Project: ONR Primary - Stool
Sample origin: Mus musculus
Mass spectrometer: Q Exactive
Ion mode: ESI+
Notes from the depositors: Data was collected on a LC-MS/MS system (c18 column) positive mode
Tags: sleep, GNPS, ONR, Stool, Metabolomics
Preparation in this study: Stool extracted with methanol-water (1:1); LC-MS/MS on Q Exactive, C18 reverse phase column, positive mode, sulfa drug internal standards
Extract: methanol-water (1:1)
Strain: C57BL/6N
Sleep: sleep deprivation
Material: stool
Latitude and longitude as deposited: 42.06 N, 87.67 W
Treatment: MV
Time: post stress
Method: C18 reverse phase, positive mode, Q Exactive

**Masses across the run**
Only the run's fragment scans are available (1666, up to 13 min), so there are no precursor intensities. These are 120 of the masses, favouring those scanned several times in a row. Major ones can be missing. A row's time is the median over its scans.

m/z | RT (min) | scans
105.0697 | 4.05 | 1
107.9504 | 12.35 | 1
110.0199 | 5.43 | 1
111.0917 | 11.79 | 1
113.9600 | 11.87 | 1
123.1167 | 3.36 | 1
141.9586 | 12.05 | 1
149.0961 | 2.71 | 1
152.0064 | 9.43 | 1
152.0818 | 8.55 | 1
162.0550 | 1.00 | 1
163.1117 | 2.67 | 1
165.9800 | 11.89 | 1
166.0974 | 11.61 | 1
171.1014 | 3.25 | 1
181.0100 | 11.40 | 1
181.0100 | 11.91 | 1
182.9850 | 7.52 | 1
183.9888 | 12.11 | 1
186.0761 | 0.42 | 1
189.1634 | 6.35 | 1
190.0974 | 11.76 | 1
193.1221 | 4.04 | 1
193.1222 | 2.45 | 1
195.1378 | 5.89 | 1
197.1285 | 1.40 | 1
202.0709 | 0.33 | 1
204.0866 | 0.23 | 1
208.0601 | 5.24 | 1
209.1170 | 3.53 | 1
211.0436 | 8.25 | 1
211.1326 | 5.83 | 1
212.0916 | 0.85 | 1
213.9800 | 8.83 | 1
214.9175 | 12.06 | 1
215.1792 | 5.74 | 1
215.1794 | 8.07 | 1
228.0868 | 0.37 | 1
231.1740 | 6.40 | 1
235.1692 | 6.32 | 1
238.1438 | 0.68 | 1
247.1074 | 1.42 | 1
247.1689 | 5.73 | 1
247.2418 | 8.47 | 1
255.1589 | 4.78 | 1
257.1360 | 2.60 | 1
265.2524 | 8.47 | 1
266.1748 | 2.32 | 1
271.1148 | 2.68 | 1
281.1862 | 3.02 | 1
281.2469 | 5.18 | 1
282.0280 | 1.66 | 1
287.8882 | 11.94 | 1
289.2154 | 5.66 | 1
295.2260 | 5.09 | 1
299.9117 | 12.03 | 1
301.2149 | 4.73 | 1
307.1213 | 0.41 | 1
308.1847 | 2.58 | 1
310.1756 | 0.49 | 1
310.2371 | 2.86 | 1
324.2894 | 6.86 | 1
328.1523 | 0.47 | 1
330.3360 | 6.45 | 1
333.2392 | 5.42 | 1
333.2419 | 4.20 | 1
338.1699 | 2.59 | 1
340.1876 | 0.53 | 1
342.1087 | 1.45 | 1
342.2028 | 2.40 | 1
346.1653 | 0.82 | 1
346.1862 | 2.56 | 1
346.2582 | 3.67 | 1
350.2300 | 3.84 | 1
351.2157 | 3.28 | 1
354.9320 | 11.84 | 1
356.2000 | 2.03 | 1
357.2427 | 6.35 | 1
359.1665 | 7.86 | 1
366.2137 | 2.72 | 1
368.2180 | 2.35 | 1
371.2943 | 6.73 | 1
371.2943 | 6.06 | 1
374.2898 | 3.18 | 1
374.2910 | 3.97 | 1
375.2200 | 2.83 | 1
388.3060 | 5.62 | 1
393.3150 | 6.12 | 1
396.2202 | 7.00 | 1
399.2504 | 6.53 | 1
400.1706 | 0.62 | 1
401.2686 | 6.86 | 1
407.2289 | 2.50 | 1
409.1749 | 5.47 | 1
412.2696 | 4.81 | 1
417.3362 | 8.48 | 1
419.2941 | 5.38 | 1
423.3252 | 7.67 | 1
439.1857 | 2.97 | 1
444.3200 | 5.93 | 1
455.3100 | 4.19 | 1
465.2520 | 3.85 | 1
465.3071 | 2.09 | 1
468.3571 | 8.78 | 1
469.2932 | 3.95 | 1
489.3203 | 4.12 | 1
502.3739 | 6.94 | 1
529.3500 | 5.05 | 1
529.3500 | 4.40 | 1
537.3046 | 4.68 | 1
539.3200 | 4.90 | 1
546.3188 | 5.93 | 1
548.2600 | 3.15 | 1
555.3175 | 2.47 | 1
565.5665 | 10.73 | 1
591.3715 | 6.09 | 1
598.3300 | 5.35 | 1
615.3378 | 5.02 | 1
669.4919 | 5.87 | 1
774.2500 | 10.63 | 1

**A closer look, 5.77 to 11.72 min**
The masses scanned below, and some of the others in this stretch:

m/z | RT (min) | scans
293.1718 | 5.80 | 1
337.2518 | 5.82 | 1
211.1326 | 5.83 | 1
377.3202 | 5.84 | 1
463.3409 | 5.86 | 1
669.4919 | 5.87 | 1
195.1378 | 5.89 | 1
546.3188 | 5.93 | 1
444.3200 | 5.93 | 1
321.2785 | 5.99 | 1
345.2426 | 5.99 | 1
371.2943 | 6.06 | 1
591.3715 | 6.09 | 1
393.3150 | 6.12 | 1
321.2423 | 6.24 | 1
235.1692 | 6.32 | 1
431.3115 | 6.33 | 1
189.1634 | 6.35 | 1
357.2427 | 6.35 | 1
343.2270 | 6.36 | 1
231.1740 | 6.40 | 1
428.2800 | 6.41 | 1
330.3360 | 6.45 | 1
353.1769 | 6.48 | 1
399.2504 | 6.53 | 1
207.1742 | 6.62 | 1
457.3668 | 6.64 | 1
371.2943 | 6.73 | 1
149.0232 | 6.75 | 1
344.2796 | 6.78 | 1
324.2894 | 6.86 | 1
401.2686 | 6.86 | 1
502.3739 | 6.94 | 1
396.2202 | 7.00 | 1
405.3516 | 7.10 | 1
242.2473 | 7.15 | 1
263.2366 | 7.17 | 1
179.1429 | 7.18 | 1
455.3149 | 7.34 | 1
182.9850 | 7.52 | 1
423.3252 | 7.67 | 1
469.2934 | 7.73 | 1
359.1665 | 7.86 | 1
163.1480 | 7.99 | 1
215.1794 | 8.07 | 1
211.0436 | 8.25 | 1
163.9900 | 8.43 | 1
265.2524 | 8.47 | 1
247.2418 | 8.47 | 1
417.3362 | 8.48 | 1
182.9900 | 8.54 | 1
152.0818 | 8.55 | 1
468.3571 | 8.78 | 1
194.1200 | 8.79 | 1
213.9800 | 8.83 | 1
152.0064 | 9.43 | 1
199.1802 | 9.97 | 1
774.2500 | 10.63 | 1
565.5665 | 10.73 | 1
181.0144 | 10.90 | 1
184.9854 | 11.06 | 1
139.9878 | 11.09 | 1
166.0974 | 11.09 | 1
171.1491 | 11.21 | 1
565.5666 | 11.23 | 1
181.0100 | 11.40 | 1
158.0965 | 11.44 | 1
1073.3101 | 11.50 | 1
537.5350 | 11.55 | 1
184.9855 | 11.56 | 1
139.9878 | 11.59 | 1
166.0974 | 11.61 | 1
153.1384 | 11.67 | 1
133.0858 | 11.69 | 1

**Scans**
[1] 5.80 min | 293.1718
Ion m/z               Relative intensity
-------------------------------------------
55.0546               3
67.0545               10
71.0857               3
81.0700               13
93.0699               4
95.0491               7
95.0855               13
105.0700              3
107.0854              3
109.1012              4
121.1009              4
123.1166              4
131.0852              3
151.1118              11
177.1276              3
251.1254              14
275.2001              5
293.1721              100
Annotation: C15H26NaO4+; most likely C15H26O4 as [M+Na]+. No structure assigned. (p = 0.72).
Annotated peaks: 293.1721 = precursor | 251.1254 = C12H20NaO4+ loss of C3H6 | 177.1276 = C12H17O+ | 151.1118 = C10H15O+ loss of C5H11NaO3 | 131.0852 = C10H11+ | 123.1166 = C9H15+ loss of C6H11NaO4 | 121.1009 = C9H13+ loss of C6H13NaO4 | 109.1012 = C8H13+ loss of C7H13NaO4 | 107.0854 = C8H11+ loss of C7H15NaO4 | 105.0700 = C8H9+ | 95.0855 = C7H11+ loss of C8H15NaO4 | 95.0491 = C6H7O+ loss of C9H19NaO3 | 93.0699 = C7H9+ | 81.0700 = C6H9+ | 71.0857 = C5H11+ | 67.0545 = C5H7+ | 55.0546 = C4H7+

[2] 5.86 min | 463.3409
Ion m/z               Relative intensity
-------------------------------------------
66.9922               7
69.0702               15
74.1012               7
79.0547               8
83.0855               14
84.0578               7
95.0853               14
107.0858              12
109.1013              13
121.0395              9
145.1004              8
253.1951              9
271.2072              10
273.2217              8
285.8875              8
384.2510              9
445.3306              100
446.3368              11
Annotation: Ion formula C28H47O5+; adduct and structure open. (p = 0.91).
Possible structures for C28H46O5 [M+H]+ (probability): Hippuristanol, CC1CC2(OC3CC4C5CCC6CC(O)CCC6(C)C5C(O)CC4(C)C3C2(C)O)OC1(C)C 0.31 | CC1(C)CCCC2(OC3CC4C5CCC6CC(O)CCC6(C)C5C(O)CC4(C)C3C2(C)O)O1 0.20 | not listed 0.49
Annotated peaks: 445.3306 = C28H45O4+ loss of H2O | 273.2217 = C19H29O+ loss of C9H18O4 | 253.1951 = C19H25+ | 145.1004 = C11H13+ | 109.1013 = C8H13+ | 107.0858 = C8H11+ | 95.0853 = C7H11+ | 83.0855 = C6H11+ | 79.0547 = C6H7+ | 69.0702 = C5H9+

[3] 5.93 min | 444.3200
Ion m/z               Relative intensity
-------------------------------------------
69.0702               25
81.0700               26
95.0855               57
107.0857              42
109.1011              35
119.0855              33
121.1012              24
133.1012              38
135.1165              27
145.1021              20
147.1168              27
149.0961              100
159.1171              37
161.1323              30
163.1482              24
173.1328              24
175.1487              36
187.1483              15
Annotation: Ion formula probably C28H43O4+. The selected precursor is its M+1 isotope peak. (p = 0.56)

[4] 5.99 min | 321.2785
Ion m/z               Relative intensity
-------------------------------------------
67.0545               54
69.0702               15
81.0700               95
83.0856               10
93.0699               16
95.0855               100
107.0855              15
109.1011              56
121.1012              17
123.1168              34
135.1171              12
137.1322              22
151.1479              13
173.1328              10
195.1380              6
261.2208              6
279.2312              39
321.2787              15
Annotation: Tentatively the lipid FA 20:2;O methyl ester (C21H38O3, [M+H-H2O]+). (p = 0.83).
Annotated peaks: 321.2787 = precursor | 279.2312 = C18H31O2+ loss of C3H6 | 261.2208 = C18H29O+ loss of C3H8O | 195.1380 = C12H19O2+ loss of C9H18 | 173.1328 = C13H17+ | 151.1479 = C11H19+ loss of C10H18O2 | 137.1322 = C10H17+ loss of C11H20O2 | 135.1171 = C10H15+ loss of C11H22O2 | 123.1168 = C9H15+ loss of C12H22O2 | 121.1012 = C9H13+ | 109.1011 = C8H13+ | 107.0855 = C8H11+ | 95.0855 = C7H11+ | 93.0699 = C7H9+ | 83.0856 = C6H11+ | 81.0700 = C6H9+ | 69.0702 = C5H9+ | 67.0545 = C5H7+

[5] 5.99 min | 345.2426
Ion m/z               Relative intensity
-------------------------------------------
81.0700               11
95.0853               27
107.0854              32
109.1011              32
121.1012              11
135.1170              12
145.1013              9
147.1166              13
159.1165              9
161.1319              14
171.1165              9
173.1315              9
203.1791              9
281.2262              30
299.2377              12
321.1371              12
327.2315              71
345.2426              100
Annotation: Ion formula C22H33O3+; adduct and structure open. (p = 0.99).
Annotated peaks: 345.2426 = precursor | 327.2315 = C22H31O2+ loss of H2O | 299.2377 = C21H31O+ loss of CH2O2 | 281.2262 = C21H29+ loss of CH2O2 + H2O | 203.1791 = C15H23+ loss of C7H10O3 | 173.1315 = C13H17+ loss of C9H16O3 | 171.1165 = C13H15+ loss of C9H18O3 | 161.1319 = C12H17+ loss of C10H16O3 | 159.1165 = C12H15+ loss of C10H18O3 | 147.1166 = C11H15+ loss of C11H18O3 | 145.1013 = C11H13+ | 135.1170 = C10H15+ | 121.1012 = C9H13+ | 109.1011 = C8H13+ | 107.0854 = C8H11+ | 95.0853 = C7H11+ | 81.0700 = C6H9+

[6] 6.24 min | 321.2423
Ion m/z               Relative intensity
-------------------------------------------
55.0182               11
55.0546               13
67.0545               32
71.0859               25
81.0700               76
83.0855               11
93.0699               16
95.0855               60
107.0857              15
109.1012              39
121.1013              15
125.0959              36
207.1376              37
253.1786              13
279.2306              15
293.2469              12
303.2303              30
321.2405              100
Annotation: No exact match. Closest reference: FA 18:2;O ([M+H-H2O]+ 279.2319), shifted by +42.0106 (+C2H2O). That gives C20H33O3+. Treat the relationship as a lead only.
Annotated peaks: 321.2405 = precursor | 279.2306 = C18H31O2+ loss of C2H2O | 125.0959 = C8H13O+ loss of C12H20O2 | 121.1013 = C9H13+ | 109.1012 = C8H13+ | 107.0857 = C8H11+ | 95.0855 = C7H11+ | 93.0699 = C7H9+ | 83.0855 = C6H11+ | 81.0700 = C6H9+ | 71.0859 = C5H11+ | 67.0545 = C5H7+ | 55.0546 = C4H7+

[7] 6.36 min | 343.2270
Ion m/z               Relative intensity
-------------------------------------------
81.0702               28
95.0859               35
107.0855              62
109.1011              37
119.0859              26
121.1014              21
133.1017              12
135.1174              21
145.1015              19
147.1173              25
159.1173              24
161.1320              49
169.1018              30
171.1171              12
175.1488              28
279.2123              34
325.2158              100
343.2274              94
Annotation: Ion formula C22H31O3+; adduct and structure open. (p = 0.99).
Possible structures for C22H32O4 [M+H-H2O]+ (probability): CC12CCC(O)CC1CCC1C2CCC2C(C3=CC(=O)OC3)CCC21O 0.18 | CC12CCC3C4CCC(O)CC4CCC3C1(O)CCC2C1=CC(=O)OC1 0.03 | not listed 0.79
Annotated peaks: 343.2274 = precursor | 325.2158 = C22H29O2+ loss of H2O | 175.1488 = C13H19+ loss of C9H12O3 | 171.1171 = C13H15+ loss of C9H16O3 | 169.1018 = C13H13+ loss of C9H18O3 | 161.1320 = C12H17+ loss of C10H14O3 | 159.1173 = C12H15+ loss of C10H16O3 | 147.1173 = C11H15+ loss of C11H16O3 | 145.1015 = C11H13+ loss of C11H18O3 | 135.1174 = C10H15+ | 133.1017 = C10H13+ | 121.1014 = C9H13+ | 119.0859 = C9H11+ | 109.1011 = C8H13+ | 107.0855 = C8H11+ | 95.0859 = C7H11+ | 81.0702 = C6H9+

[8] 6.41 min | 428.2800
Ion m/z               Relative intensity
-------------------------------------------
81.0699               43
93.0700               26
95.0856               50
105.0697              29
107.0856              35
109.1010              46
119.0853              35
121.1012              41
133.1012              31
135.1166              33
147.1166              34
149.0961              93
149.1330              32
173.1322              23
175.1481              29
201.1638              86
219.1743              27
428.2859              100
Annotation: Formula C26H37NO4 ([M+H]+), rings plus double bonds: 9. No structure assigned.
Annotated peaks: 219.1743 = C15H23O+ | 201.1638 = C15H21+ | 175.1481 = C13H19+ | 173.1322 = C13H17+ | 149.1330 = C11H17+ | 149.0961 = C10H13O+ | 147.1166 = C11H15+ | 135.1166 = C10H15+ | 133.1012 = C10H13+ | 121.1012 = C9H13+ | 119.0853 = C9H11+ | 109.1010 = C8H13+ | 107.0856 = C8H11+ | 105.0697 = C8H9+ | 95.0856 = C7H11+ | 93.0700 = C7H9+ | 81.0699 = C6H9+

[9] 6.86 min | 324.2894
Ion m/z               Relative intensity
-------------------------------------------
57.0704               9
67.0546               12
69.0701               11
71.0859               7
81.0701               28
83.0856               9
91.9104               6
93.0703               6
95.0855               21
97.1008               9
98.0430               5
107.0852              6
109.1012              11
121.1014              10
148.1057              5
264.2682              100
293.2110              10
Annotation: Ion formula C20H38NO2+; adduct and structure open. (p = 1.00).
Annotated peaks: 264.2682 = C18H34N+ loss of C2H4O2 | 121.1014 = C9H13+ | 109.1012 = C8H13+ | 107.0852 = C8H11+ | 97.1008 = C7H13+ | 95.0855 = C7H11+ | 93.0703 = C7H9+ | 83.0856 = C6H11+ | 81.0701 = C6H9+ | 71.0859 = C5H11+ | 69.0701 = C5H9+ | 67.0546 = C5H7+ | 57.0704 = C4H9+

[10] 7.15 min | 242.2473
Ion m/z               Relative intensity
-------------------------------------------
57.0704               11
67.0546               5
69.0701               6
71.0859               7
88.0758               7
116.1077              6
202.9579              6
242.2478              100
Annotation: C15H32NO+; most likely C15H31NO as [M+H]+. No structure assigned. (p = 0.87).
Possible structures for C15H31NO [M+H]+ (probability): Pentadecanamide, CCCCCCCCCCCCCCC(N)=O 0.11 | CCCCCCCCCC1CC(O)CC(C)N1 0.06 | not listed 0.83
Annotated peaks: 242.2478 = precursor | 116.1077 = C6H14NO+ loss of C9H18 | 88.0758 = C4H10NO+ loss of C11H22 | 71.0859 = C5H11+ loss of C10H21NO | 69.0701 = C5H9+ loss of C10H23NO | 67.0546 = C5H7+ | 57.0704 = C4H9+ loss of C11H23NO

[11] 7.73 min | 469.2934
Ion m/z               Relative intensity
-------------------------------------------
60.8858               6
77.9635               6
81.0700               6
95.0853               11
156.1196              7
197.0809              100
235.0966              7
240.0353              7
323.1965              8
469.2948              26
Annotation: Ion formula probably C29H41O5+. (p = 0.50).
Annotated peaks: 469.2948 = precursor | 235.0966 = C13H15O4+ | 197.0809 = C10H13O4+ | 95.0853 = C7H11+ | 81.0700 = C6H9+

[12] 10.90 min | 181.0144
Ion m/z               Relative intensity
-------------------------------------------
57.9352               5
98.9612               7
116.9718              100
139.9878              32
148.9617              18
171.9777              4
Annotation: Reads as inorganic or metal-containing ion. (p = 0.80)

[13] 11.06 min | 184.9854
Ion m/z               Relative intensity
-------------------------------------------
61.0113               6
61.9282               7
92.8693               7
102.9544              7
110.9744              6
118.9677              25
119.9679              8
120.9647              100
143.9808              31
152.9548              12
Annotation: Reads as inorganic or metal-containing ion. (p = 0.80)

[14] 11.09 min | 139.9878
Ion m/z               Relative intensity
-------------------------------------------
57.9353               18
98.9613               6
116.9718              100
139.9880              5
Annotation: Reads as inorganic or metal-containing ion. (p = 0.80)

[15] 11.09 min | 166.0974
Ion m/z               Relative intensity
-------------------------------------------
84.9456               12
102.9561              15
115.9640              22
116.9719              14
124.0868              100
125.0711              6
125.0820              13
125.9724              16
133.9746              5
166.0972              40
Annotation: C8H12N3O+; most likely C8H11N3O as [M+H]+. No structure assigned. (p = 0.87).
Possible structures for C8H11N3O [M+H]+ (probability): N-(4,6-dimethylpyrimidin-2-yl)acetamide, CC(=O)Nc1nc(C)cc(C)n1 0.08 | N-(2,6-dimethylpyrimidin-4-yl)acetamide, CC(=O)Nc1cc(C)nc(C)n1 (in silico) 0.04 | 1-(4,6-dimethyl-1,3,5-triazin-2-yl)propan-2-one, CC(=O)Cc1nc(C)nc(C)n1 0.04 | not listed 0.84
Annotated peaks: 166.0972 = precursor | 125.0711 = C6H9N2O+ loss of C2H3N | 124.0868 = C6H10N3+ loss of C2H2O

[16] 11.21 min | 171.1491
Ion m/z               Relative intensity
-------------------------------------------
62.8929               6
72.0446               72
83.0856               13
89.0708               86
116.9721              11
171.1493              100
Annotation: Tentatively 3-Cyclohexyl-1,1-dimethylurea, CN(C)C(=O)NC1CCCCC1 (C9H18N2O, [M+H]+). (p = 0.66).
Possible structures for C9H18N2O [M+H]+ (probability): 3-Cyclohexyl-1,1-dimethylurea, CN(C)C(=O)NC1CCCCC1 0.66 | not listed 0.34
Annotated peaks: 171.1493 = precursor | 89.0708 = C3H9N2O+ loss of C6H10 | 83.0856 = C6H11+ loss of C3H8N2O | 72.0446 = C3H6NO+ loss of C6H13N

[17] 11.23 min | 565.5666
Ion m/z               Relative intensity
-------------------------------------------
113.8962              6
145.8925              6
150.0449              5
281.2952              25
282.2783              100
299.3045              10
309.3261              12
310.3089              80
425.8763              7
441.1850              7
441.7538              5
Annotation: [M+H]+ of C36H72N2O2; probably N-[2-(hexadecanoylamino)ethyl]octadecanamide, CCCCCCCCCCCCCCCCCC(=O)NCCNC(=O)CCCCCCCCCCCCCCC or a near isomer. (p = 0.72).
Annotated peaks: 309.3261 = C20H41N2+ | 299.3045 = C18H39N2O+ | 282.2783 = C18H36NO+ | 281.2952 = C18H37N2+

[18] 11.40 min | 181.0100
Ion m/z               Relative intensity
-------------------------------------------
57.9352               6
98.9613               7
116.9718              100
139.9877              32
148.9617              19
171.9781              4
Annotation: Reads as inorganic or metal-containing ion. (p = 0.80)

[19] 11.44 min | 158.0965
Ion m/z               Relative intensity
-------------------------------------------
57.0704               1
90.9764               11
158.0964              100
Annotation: Reads as inorganic or metal-containing ion. A better scan would help confirm this. (p = 0.77)

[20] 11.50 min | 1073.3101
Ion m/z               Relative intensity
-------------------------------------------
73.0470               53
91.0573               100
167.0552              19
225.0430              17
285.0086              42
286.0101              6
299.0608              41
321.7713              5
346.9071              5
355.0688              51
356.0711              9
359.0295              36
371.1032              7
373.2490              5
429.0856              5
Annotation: Reads as siloxane background ion. (p = 0.95)

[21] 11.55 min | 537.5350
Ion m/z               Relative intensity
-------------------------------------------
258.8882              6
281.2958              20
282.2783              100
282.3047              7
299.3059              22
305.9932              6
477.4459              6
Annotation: [M+H]+ of C34H68N2O2; probably N-[2-(hexadecanoylamino)ethyl]hexadecanamide, CCCCCCCCCCCCCCCC(=O)NCCNC(=O)CCCCCCCCCCCCCCC or a near isomer. (p = 0.72). Class: Fatty Acyls.
Annotated peaks: 299.3059 = C18H39N2O+ | 282.2783 = C18H36NO+ | 281.2958 = C18H37N2+

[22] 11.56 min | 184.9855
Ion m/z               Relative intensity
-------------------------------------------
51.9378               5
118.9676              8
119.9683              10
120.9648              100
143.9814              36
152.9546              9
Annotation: Reads as inorganic or metal-containing ion. (p = 0.80)

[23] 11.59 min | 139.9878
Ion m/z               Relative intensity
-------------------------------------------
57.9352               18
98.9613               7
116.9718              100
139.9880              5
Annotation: Reads as inorganic or metal-containing ion. (p = 0.80)

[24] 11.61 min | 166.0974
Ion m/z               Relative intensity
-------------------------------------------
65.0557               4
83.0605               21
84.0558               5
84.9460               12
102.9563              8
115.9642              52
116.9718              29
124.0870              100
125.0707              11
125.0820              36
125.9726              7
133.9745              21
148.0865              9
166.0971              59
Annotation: Ion formula C8H12N3O+; adduct and structure open. A better scan would help confirm this.

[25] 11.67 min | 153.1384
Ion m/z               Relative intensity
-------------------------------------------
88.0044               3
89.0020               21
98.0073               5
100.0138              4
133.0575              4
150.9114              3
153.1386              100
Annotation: Ion formula probably C9H17N2+. A better scan would help confirm this.

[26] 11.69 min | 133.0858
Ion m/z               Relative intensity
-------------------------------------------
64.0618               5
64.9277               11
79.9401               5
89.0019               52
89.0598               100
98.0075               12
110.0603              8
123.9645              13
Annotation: By mass alone: 89.0598 C4H9O2+.

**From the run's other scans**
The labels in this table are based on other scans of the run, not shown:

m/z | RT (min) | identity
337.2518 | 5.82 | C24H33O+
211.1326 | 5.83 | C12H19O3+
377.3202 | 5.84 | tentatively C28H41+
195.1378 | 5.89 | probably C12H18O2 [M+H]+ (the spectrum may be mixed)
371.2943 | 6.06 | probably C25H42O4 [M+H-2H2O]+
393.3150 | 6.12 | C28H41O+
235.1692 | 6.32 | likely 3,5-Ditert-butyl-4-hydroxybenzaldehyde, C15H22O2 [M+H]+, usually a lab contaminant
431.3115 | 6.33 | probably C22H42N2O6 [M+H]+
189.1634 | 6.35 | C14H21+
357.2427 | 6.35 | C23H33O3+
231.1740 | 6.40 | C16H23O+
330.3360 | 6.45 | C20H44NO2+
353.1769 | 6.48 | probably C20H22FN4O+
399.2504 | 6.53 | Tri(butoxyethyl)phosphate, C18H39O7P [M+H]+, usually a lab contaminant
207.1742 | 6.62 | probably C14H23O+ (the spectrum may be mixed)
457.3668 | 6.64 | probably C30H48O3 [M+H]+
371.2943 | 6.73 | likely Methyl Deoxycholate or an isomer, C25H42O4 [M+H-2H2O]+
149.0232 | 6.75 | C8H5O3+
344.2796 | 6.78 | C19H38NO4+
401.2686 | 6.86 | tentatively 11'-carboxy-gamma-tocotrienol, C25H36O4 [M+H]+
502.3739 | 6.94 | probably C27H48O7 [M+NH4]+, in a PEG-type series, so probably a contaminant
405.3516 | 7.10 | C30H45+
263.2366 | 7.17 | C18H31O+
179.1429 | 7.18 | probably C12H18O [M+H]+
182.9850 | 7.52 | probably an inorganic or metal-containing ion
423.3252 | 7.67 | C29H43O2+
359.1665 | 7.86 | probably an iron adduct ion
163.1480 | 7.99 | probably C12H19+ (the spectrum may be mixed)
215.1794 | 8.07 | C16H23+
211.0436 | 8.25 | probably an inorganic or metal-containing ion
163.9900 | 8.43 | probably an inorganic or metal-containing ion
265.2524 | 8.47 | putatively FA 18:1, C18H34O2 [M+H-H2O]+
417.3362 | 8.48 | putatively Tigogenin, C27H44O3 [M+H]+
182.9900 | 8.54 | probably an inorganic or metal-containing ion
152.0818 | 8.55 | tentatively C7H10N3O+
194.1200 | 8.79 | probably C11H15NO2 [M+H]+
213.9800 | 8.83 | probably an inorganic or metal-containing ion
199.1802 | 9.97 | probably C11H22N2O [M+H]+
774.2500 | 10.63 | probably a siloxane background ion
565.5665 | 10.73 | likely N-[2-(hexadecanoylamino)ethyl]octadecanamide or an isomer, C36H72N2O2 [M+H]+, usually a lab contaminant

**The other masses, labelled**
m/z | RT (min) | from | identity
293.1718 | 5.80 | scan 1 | probably C15H26O4 [M+Na]+
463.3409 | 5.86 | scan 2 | C28H47O5+
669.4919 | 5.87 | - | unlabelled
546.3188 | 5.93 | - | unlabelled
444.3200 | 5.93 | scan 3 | perhaps an isotope peak of C28H43O4+
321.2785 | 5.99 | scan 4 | tentatively FA 20:2;O methyl ester, C21H38O3 [M+H-H2O]+
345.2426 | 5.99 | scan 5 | C22H33O3+
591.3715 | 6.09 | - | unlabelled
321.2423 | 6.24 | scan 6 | C20H33O3+
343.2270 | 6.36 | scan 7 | C22H31O3+
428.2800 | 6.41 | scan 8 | probably C26H37NO4 [M+H]+
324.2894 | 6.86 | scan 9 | C20H38NO2+
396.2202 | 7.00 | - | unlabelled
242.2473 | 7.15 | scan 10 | probably C15H31NO [M+H]+
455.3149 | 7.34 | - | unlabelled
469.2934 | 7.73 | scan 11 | tentatively C29H41O5+
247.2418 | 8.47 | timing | probably [M+H-2H2O]+ of the molecule that gives 265.2524 (putatively FA 18:1)
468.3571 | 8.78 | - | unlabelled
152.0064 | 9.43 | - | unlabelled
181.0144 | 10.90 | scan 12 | probably an inorganic or metal-containing ion
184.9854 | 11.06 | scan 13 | probably an inorganic or metal-containing ion
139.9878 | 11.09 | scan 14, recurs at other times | probably an inorganic or metal-containing ion (perhaps background, or a peak's tail)
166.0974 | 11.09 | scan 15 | probably C8H11N3O [M+H]+
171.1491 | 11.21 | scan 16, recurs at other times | tentatively 3-Cyclohexyl-1,1-dimethylurea, C9H18N2O [M+H]+ (perhaps background, or a peak's tail)
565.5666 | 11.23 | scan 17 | likely N-[2-(hexadecanoylamino)ethyl]octadecanamide or an isomer, C36H72N2O2 [M+H]+, usually a lab contaminant
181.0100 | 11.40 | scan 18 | probably an inorganic or metal-containing ion
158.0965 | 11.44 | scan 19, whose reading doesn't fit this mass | unlabelled
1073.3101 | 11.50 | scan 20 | probably a siloxane background ion
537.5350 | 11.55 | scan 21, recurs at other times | likely N-[2-(hexadecanoylamino)ethyl]hexadecanamide or an isomer, C34H68N2O2 [M+H]+, usually a lab contaminant (perhaps background, or a peak's tail)
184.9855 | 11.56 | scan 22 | probably an inorganic or metal-containing ion
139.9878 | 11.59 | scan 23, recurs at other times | probably an inorganic or metal-containing ion (perhaps background, or a peak's tail)
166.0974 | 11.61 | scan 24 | probably C8H12N3O+
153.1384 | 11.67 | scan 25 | tentatively C9H17N2+
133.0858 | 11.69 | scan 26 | unlabelled

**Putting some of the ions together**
- At 8.47 min, 2 masses probably come from one molecule, putatively FA 18:1 (C18H34O2): 265.2524 [M+H-H2O]+ and 247.2418 [M+H-2H2O]+.